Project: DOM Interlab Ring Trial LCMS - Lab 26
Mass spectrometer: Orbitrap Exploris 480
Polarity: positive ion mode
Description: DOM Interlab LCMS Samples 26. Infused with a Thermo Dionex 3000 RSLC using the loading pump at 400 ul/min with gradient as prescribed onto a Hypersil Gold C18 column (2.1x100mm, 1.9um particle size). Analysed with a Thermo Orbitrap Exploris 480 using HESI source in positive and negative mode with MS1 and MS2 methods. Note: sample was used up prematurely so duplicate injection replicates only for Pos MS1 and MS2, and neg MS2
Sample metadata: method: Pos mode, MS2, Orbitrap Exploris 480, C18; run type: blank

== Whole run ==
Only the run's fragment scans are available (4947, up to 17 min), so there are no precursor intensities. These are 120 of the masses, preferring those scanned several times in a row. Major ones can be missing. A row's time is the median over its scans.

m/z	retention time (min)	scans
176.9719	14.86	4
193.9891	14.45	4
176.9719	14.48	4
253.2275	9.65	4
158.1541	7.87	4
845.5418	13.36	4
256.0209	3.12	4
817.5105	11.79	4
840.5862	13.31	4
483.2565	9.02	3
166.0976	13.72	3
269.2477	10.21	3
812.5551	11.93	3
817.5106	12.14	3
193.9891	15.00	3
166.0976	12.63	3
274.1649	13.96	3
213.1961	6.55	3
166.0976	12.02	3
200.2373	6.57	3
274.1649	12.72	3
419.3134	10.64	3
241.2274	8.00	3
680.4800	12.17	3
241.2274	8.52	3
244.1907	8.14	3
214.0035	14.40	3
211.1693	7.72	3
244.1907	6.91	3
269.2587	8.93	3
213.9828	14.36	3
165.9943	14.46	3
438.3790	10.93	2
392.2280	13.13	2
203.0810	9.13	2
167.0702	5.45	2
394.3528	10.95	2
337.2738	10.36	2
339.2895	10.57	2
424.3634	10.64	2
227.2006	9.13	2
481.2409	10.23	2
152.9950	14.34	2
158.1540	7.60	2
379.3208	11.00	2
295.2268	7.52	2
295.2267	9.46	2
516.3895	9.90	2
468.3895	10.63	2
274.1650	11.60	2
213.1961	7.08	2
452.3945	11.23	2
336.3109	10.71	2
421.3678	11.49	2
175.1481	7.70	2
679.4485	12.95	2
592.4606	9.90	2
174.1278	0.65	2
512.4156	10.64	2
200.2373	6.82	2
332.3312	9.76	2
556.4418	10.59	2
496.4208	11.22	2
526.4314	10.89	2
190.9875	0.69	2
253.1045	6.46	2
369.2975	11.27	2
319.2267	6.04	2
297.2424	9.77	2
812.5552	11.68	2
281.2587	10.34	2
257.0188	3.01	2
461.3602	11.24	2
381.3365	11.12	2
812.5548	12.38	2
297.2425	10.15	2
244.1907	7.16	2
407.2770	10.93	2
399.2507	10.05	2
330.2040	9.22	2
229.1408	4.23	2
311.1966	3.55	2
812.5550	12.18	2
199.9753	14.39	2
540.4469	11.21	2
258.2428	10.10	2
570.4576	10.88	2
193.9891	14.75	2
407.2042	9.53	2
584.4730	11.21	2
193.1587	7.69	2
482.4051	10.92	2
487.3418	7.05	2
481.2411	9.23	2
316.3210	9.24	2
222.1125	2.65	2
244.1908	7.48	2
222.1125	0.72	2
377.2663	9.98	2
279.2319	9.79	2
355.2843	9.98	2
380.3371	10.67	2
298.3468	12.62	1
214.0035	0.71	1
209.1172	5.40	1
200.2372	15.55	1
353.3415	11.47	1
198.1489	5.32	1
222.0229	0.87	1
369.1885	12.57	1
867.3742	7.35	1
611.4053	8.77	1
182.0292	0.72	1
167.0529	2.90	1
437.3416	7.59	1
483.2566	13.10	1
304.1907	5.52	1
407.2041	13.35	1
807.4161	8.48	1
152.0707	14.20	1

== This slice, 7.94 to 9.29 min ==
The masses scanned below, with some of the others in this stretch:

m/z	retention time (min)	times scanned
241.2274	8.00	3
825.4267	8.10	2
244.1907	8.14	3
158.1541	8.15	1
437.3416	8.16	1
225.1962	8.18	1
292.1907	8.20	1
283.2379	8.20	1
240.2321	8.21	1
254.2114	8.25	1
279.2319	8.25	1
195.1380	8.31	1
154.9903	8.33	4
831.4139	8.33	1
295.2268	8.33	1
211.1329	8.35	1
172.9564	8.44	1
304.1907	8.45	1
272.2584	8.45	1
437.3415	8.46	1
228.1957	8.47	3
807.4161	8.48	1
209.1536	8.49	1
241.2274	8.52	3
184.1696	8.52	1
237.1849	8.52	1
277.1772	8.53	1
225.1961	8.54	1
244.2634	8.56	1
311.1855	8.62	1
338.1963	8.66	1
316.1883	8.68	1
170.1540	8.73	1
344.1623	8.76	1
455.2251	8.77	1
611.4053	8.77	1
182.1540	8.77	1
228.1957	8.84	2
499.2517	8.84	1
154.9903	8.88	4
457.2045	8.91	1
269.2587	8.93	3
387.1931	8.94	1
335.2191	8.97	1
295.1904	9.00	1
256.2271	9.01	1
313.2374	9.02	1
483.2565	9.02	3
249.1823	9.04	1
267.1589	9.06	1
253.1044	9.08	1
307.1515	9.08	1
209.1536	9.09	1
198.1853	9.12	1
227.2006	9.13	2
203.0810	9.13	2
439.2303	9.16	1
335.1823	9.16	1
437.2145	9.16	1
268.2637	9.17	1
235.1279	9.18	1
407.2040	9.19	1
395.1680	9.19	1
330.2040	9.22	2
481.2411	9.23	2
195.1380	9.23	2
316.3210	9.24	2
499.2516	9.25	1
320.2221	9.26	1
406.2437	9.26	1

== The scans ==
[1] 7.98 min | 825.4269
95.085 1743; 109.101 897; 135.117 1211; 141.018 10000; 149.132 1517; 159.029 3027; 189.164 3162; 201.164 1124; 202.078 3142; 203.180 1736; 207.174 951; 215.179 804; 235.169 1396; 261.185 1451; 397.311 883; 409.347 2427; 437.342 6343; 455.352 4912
C42H65O16+; most likely C42H64O16 as [M+H]+. No structure assigned.
Peak assignments: 95.085 C7H11+; 109.101 C8H13+; 135.117 C10H15+; 141.018 C6H5O4+; 149.132 C11H17+; 159.029 C6H7O5+; 189.164 C14H21+; 201.164 C15H21+; 203.180 C15H23+; 207.174 C14H23O+; 215.179 C16H23+; 235.169 C15H23O2+; 261.185 C17H25O2+; 397.311 C27H41O2+; 409.347 C29H45O+; 437.342 C30H45O2+; 455.352 C30H47O3+

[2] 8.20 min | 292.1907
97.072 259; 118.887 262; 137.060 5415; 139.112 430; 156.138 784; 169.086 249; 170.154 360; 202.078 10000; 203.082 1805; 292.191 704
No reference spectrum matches. Formula: undetermined. By mass alone: 156.138 C9H18NO+, 137.060 C8H9O2+.

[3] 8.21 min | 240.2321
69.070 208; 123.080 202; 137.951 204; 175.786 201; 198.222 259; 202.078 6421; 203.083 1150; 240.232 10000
Ion formula probably C15H30NO+. May be an in-source fragment.

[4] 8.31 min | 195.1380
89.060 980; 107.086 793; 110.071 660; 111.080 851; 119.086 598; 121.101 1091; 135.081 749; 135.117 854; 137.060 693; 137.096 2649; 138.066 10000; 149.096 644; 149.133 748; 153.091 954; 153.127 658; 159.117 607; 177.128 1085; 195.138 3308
C12H19O2+; most likely C12H18O2 as [M+H]+. No structure assigned.

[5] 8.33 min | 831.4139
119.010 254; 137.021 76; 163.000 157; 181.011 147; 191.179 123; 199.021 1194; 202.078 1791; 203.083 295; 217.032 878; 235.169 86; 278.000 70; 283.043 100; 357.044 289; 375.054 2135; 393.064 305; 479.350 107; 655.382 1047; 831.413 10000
C42H64NaO15+; most likely C42H64O15 as [M+Na]+. No structure assigned.
Structure candidates for C42H64O15 [M+Na]+, most likely first: Oleanane -2H, +1O, 1COOH, O-HexA-HexA, CC1(C(=O)O)CCC2(C)CCC3(C)C(=CCC4C5(C)CCC(OC6OC(C(=O)O)C(O)C(O)C6OC6OC(C(=O)O)C(O)C(O)C6O)C(C)(C)C5CCC43C)C2C1 0.10; none of these 0.90
Peak assignments: 119.010 C5H4NaO2+; 163.000 C6H4NaO4+; 181.011 C6H6NaO5+; 191.179 C14H23+; 199.021 C6H8NaO6+; 217.032 C6H10NaO7+; 235.169 C15H23O2+; 283.043 C10H12NaO8+; 375.054 C12H16NaO12+; 393.064 C12H18NaO13+; 479.350 C30H48NaO3+; 655.382 C36H56NaO9+ (loss of C6H8O6); 831.413 C42H64NaO15+ precursor

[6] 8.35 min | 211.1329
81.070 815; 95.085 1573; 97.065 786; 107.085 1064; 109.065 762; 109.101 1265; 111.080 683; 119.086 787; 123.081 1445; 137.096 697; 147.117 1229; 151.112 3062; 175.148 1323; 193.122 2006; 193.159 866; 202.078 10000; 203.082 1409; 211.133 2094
C12H19O3+; most likely C12H18O3 as [M+H]+. No structure assigned.

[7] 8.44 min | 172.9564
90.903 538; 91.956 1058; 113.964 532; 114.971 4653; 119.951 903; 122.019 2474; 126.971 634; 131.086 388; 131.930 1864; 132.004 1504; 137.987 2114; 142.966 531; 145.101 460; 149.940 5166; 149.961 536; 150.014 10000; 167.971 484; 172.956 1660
Reads as inorganic or metal-containing ion.

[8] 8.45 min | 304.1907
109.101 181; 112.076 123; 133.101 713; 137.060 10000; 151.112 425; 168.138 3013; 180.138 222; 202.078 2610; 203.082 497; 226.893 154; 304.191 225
The ion is C18H26NO3+. Class: Phenols.
Peak assignments: 133.101 C10H13+ (loss of C8H13NO3); 137.060 C8H9O2+ (loss of C10H17NO); 151.112 C10H15O+ (loss of C8H11NO2); 168.138 C10H18NO+ (loss of C8H8O2); 304.191 C18H26NO3+ precursor

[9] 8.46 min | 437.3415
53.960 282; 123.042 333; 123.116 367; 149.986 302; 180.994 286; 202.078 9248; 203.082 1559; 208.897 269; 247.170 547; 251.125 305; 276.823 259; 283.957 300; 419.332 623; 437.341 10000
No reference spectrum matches. Ranked ion formulas (unconfirmed): C30H45O2+ 0.95. Under C30H45O2+: fragment formulas: 419.332 C30H43O+, 247.170 C16H23O2+.

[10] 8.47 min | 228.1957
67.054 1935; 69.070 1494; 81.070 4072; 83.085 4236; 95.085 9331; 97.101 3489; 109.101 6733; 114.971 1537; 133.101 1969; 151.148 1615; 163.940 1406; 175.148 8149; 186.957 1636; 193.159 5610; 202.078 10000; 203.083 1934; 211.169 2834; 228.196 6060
The ion is C13H26NO2+.
Peak assignments: 67.054 C5H7+ (loss of C8H19NO2); 69.070 C5H9+ (loss of C8H17NO2); 81.070 C6H9+ (loss of C7H17NO2); 83.085 C6H11+ (loss of C7H15NO2); 95.085 C7H11+ (loss of C6H15NO2); 97.101 C7H13+ (loss of C6H13NO2); 109.101 C8H13+ (loss of C5H13NO2); 133.101 C10H13+; 151.148 C11H19+ (loss of C2H7NO2); 175.148 C13H19+ (loss of 2 H2O + NH3); 193.159 C13H21O+ (loss of H2O + NH3); 211.169 C13H23O2+ (loss of NH3); 228.196 C13H26NO2+ precursor

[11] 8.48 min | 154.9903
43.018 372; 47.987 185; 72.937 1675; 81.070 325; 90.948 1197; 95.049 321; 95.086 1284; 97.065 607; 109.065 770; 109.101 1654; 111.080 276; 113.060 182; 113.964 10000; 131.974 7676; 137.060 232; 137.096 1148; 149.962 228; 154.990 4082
Probably not a sample metabolite as such: iron adduct ion, FeC4H7N2O+.

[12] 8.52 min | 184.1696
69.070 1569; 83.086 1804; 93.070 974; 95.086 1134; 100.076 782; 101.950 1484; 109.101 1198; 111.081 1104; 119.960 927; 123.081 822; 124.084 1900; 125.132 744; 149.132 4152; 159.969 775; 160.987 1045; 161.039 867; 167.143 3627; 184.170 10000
The ion is C11H22NO+.
Structure candidates for C11H23NO2 [M+H-H2O]+, most likely first: 3-hydroxyundecanamide, CCCCCCCCC(O)CC(N)=O 0.18; none of these 0.82
Peak assignments: 69.070 C5H9+ (loss of C6H13NO); 83.086 C6H11+ (loss of C5H11NO); 93.070 C7H9+; 95.086 C7H11+ (loss of C4H11NO); 100.076 C5H10NO+ (loss of C6H12); 109.101 C8H13+ (loss of C3H9NO); 111.081 C7H11O+ (loss of C4H11N); 125.132 C9H17+ (loss of C2H5NO); 149.132 C11H17+ (loss of H2O + NH3); 167.143 C11H19O+ (loss of NH3); 184.170 C11H22NO+ precursor

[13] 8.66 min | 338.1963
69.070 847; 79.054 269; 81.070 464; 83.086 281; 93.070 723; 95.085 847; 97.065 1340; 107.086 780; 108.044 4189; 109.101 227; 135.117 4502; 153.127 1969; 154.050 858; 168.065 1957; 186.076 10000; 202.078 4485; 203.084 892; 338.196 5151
C18H28NO5+; most likely C18H27NO5 as [M+H]+. No structure assigned.
Peak assignments: 69.070 C5H9+; 81.070 C6H9+; 93.070 C7H9+; 95.085 C7H11+; 97.065 C6H9O+; 107.086 C8H11+; 108.044 C6H6NO+; 135.117 C10H15+; 153.127 C10H17O+ (loss of C8H11NO4); 154.050 C7H8NO3+ (loss of C11H20O2); 168.065 C8H10NO3+ (loss of C10H18O2); 186.076 C8H12NO4+ (loss of C10H16O); 338.196 C18H28NO5+ precursor

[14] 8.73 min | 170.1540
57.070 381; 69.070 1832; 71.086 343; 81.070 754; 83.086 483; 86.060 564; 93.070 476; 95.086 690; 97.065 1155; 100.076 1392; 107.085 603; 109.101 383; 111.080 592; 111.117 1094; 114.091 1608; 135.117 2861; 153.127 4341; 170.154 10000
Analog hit: 10-Hydroxydecanoic acid | O=C(O)CCCCCCCCCO | [M+H-H2O]+ | delta -0.9840 | +HN -O. That gives C10H20NO+. Most simply O replaced by NH (such as acid to amide), position undetermined. Treat the relationship as a lead only.
Peak assignments: 57.070 C4H9+ (loss of C6H11NO); 69.070 C5H9+ (loss of C5H11NO); 71.086 C5H11+ (loss of C5H9NO); 81.070 C6H9+ (loss of C4H11NO); 83.086 C6H11+ (loss of C4H9NO); 93.070 C7H9+; 95.086 C7H11+ (loss of C3H9NO); 97.065 C6H9O+ (loss of C4H11N); 100.076 C5H10NO+ (loss of C5H10); 107.085 C8H11+; 109.101 C8H13+ (loss of C2H7NO); 111.080 C7H11O+ (loss of C3H9N); 111.117 C8H15+ (loss of C2H5NO); 114.091 C6H12NO+ (loss of C4H8); 135.117 C10H15+ (loss of H2O + NH3); 153.127 C10H17O+ (loss of NH3); 170.154 C10H20NO+ precursor

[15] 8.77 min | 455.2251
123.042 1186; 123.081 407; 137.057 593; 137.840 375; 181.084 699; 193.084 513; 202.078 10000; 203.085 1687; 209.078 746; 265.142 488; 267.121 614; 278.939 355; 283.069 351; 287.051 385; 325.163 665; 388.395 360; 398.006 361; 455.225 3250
Ion formula probably C21H36NaO9+. The call may need more than this one scan.
Peak assignments: 123.042 C5H8NaO2+; 137.057 C6H10NaO2+; 181.084 C8H14NaO3+; 193.084 C9H14NaO3+; 209.078 C9H14NaO4+; 265.142 C13H22NaO4+ (loss of C8H14O5); 267.121 C12H20NaO5+ (loss of C9H16O4); 325.163 C15H26NaO6+ (loss of C6H10O3); 455.225 C21H36NaO9+ precursor

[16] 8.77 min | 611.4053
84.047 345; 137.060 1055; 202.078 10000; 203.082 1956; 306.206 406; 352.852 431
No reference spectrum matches. Ranked ion formulas (unconfirmed): C36H55N2O6+ 0.38. By mass alone: 137.060 C8H9O2+.

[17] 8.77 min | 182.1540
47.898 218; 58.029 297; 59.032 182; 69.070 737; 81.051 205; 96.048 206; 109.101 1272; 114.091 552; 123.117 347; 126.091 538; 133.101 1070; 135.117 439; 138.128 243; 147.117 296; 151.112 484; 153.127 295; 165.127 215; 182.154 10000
C11H20NO+; most likely C11H19NO as [M+H]+. No structure assigned.
Peak assignments: 58.029 C2H4NO+ (loss of C9H16); 69.070 C5H9+ (loss of C6H11NO); 109.101 C8H13+ (loss of C3H7NO); 114.091 C6H12NO+ (loss of C5H8); 123.117 C9H15+ (loss of C2H5NO); 126.091 C7H12NO+ (loss of C4H8); 133.101 C10H13+; 135.117 C10H15+ (loss of CH5NO); 138.128 C9H16N+ (loss of C2H4O); 147.117 C11H15+ (loss of H2O + NH3); 151.112 C10H15O+ (loss of CH5N); 153.127 C10H17O+ (loss of CH3N); 165.127 C11H17O+ (loss of NH3); 182.154 C11H20NO+ precursor

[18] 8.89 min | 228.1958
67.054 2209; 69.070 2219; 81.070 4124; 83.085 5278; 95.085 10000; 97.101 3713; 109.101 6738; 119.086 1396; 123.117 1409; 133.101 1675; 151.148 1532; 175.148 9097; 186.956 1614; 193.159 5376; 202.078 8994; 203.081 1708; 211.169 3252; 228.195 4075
The ion is C13H26NO2+.
Peak assignments: 67.054 C5H7+ (loss of C8H19NO2); 69.070 C5H9+ (loss of C8H17NO2); 81.070 C6H9+ (loss of C7H17NO2); 83.085 C6H11+ (loss of C7H15NO2); 95.085 C7H11+ (loss of C6H15NO2); 97.101 C7H13+ (loss of C6H13NO2); 109.101 C8H13+ (loss of C5H13NO2); 119.086 C9H11+; 123.117 C9H15+ (loss of C4H11NO2); 133.101 C10H13+; 151.148 C11H19+ (loss of C2H7NO2); 175.148 C13H19+ (loss of 2 H2O + NH3); 193.159 C13H21O+ (loss of H2O + NH3); 211.169 C13H23O2+ (loss of NH3); 228.195 C13H26NO2+ precursor

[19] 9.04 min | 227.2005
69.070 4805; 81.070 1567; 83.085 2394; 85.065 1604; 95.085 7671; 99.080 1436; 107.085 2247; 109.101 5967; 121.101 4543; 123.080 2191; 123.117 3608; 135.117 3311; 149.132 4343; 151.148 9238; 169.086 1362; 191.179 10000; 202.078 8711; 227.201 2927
C14H27O2+; most likely C14H26O2 as [M+H]+. No structure assigned.
Peak assignments: 69.070 C5H9+ (loss of C9H18O2); 81.070 C6H9+ (loss of C8H18O2); 83.085 C6H11+ (loss of C8H16O2); 85.065 C5H9O+ (loss of C9H18O); 95.085 C7H11+ (loss of C7H16O2); 99.080 C6H11O+ (loss of C8H16O); 107.085 C8H11+; 109.101 C8H13+ (loss of C6H14O2); 121.101 C9H13+; 123.117 C9H15+ (loss of C5H12O2); 149.132 C11H17+; 151.148 C11H19+ (loss of C3H8O2); 191.179 C14H23+ (loss of 2 H2O); 227.201 C14H27O2+ precursor

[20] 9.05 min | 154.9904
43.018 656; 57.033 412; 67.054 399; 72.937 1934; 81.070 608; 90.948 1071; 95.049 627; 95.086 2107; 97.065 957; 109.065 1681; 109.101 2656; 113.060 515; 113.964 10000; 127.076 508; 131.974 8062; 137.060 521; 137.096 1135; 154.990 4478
Probably not a sample metabolite as such: iron adduct ion, FeC4H7N2O+.

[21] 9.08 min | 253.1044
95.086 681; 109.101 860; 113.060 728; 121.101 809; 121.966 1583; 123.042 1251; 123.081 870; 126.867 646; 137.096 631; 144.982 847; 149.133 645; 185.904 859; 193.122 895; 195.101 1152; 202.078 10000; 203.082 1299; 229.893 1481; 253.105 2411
Ion formula probably C11H18NaO5+. The call may need more than this one scan. Some main peaks are unassigned, so the spectrum may be mixed.

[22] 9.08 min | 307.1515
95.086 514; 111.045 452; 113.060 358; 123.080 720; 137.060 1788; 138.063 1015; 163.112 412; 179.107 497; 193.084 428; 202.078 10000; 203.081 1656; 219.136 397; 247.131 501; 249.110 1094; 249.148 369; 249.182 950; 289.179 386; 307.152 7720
Ion formula probably C15H24NaO5+.

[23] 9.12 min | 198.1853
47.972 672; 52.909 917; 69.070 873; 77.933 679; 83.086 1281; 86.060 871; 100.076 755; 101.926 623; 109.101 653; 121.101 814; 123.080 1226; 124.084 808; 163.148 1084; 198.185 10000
C12H24NO+; most likely C12H23NO as [M+H]+. No structure assigned.
Structure candidates for C12H23NO [M+H]+, most likely first: Azacyclotridecan-2-one, O=C1CCCCCCCCCCCN1 0.34; none of these 0.66
Peak assignments: 69.070 C5H9+ (loss of C7H15NO); 83.086 C6H11+ (loss of C6H13NO); 86.060 C4H8NO+ (loss of C8H16); 100.076 C5H10NO+ (loss of C7H14); 109.101 C8H13+ (loss of C4H11NO); 121.101 C9H13+; 163.148 C12H19+ (loss of H2O + NH3); 198.185 C12H24NO+ precursor

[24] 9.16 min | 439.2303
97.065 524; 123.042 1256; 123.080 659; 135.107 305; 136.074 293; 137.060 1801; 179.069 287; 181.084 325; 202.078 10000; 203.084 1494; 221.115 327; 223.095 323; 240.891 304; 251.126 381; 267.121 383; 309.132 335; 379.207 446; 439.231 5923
Ion formula probably C21H36NaO8+.
Peak assignments: 97.065 C6H9O+; 123.042 C5H8NaO2+; 137.060 C8H9O2+; 439.231 C21H36NaO8+ precursor

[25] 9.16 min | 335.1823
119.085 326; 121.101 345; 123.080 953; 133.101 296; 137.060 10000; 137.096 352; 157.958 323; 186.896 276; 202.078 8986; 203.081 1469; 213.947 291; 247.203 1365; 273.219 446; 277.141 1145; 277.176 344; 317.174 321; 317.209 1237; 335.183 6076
Ion formula probably C17H28NaO5+. Another ion of the same compound would help confirm this.
Peak assignments: 137.060 C8H9O2+ (loss of C9H19NaO3); 247.203 C15H28NaO+ (loss of C2O4); 277.141 C14H22NaO4+ (loss of C3H6O); 335.183 C17H28NaO5+ precursor

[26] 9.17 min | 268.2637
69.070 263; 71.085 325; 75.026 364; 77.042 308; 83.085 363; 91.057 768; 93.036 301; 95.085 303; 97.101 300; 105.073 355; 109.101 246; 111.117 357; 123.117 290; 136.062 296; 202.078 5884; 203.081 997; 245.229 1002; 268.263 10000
Ion formula probably C17H34NO+. Another ion of the same compound would help confirm this.

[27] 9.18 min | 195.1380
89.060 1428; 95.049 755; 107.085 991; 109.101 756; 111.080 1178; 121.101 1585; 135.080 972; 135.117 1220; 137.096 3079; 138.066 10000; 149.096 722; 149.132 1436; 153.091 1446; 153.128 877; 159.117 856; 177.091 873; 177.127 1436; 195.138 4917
C12H19O2+; most likely C12H18O2 as [M+H]+. No structure assigned.
Peak assignments: 95.049 C6H7O+ (loss of C6H12O); 107.085 C8H11+ (loss of C4H8O2); 109.101 C8H13+ (loss of C4H6O2); 111.080 C7H11O+ (loss of C5H8O); 121.101 C9H13+ (loss of C3H6O2); 135.080 C9H11O+ (loss of C3H8O); 135.117 C10H15+ (loss of C2H4O2); 137.096 C9H13O+ (loss of C3H6O); 149.096 C10H13O+ (loss of C2H6O); 149.132 C11H17+ (loss of CH2O2); 153.091 C9H13O2+ (loss of C3H6); 153.128 C10H17O+ (loss of C2H2O); 159.117 C12H15+ (loss of 2 H2O); 177.127 C12H17O+ (loss of H2O); 195.138 C12H19O2+ precursor

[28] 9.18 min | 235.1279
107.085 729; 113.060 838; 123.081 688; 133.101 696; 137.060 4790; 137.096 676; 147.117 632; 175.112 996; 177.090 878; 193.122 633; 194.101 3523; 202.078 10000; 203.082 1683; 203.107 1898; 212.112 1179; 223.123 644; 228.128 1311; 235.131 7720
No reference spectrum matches. Formula: undetermined. By mass alone: 133.101 C10H13+, 113.060 C6H9O2+, 107.085 C8H11+.

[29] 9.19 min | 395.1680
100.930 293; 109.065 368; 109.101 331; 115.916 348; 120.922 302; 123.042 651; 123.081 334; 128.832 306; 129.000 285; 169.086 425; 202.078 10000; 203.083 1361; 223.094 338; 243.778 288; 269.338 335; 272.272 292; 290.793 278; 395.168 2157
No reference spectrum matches. Ranked ion formulas (unconfirmed): C18H28NaO8+ 0.44.

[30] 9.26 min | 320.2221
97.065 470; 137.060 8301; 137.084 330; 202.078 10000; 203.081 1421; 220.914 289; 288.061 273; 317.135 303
Ion formula probably C19H30NO3+. Some main peaks are unassigned, so the spectrum may be mixed.

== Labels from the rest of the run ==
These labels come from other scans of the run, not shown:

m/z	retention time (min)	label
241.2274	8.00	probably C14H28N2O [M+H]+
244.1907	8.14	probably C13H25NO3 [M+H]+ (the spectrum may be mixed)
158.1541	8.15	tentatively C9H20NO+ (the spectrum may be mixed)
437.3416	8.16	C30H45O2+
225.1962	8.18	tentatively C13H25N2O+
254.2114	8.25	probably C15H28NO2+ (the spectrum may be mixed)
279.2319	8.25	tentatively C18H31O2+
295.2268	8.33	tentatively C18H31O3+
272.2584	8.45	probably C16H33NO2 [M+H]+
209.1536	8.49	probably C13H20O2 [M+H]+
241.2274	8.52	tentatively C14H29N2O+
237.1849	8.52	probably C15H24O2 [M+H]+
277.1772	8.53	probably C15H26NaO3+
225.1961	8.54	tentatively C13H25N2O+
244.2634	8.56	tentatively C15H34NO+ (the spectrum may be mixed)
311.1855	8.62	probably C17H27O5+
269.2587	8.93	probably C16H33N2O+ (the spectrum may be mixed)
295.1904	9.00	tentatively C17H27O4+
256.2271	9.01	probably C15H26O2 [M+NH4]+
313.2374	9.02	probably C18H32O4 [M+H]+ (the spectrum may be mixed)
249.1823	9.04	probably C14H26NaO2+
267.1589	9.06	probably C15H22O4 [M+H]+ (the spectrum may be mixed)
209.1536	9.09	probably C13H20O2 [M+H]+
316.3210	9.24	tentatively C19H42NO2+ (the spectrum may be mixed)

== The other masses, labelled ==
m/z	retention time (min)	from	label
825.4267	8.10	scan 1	probably C42H64O16 [M+H]+
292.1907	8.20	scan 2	not assigned
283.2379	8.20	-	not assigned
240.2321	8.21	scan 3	tentatively C15H30NO+
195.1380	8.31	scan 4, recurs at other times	probably C12H18O2 [M+H]+ (perhaps background, or a peak's tail)
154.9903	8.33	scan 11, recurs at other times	probably an iron adduct ion (perhaps background, or a peak's tail)
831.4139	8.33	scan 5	probably C42H64O15 [M+Na]+
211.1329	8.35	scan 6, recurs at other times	probably C12H18O3 [M+H]+ (perhaps background, or a peak's tail)
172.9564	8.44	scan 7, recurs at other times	probably an inorganic or metal-containing ion (perhaps background, or a peak's tail)
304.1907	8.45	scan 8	C18H26NO3+
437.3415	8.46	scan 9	not assigned
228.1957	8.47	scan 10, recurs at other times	C13H26NO2+ (perhaps background, or a peak's tail)
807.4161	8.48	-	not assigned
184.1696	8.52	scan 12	C11H22NO+
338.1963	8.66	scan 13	probably C18H27NO5 [M+H]+
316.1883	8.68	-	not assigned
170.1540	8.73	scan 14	C10H20NO+
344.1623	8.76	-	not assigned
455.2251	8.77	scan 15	tentatively C21H36NaO9+
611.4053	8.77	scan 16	not assigned
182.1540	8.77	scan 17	probably C11H19NO [M+H]+
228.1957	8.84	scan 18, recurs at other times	C13H26NO2+ (perhaps background, or a peak's tail)
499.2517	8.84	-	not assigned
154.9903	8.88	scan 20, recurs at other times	probably an iron adduct ion (perhaps background, or a peak's tail)
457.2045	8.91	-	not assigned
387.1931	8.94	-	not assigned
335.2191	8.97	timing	probably [M+Na]+ of the molecule that gives 313.2374 (C18H32O4)
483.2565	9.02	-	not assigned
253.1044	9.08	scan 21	tentatively C11H18NaO5+ (the spectrum may be mixed)
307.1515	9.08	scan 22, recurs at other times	tentatively C15H24NaO5+ (perhaps background, or a peak's tail)
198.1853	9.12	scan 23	probably C12H23NO [M+H]+
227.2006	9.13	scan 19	probably C14H26O2 [M+H]+
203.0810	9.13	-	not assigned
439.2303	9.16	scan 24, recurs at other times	tentatively C21H36NaO8+ (perhaps background, or a peak's tail)
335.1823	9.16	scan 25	tentatively C17H28NaO5+
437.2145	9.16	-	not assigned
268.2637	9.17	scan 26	tentatively C17H34NO+
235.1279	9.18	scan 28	not assigned
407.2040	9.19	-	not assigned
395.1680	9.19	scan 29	not assigned
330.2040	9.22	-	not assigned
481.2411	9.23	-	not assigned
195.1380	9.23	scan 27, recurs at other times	probably C12H18O2 [M+H]+ (perhaps background, or a peak's tail)
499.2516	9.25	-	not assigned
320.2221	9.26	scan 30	tentatively C19H30NO3+ (the spectrum may be mixed)
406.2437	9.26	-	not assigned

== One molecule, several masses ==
- At 9.02 min, 2 masses probably come from one molecule, C18H32O4: 313.2374 [M+H]+ and 335.2191 [M+Na]+.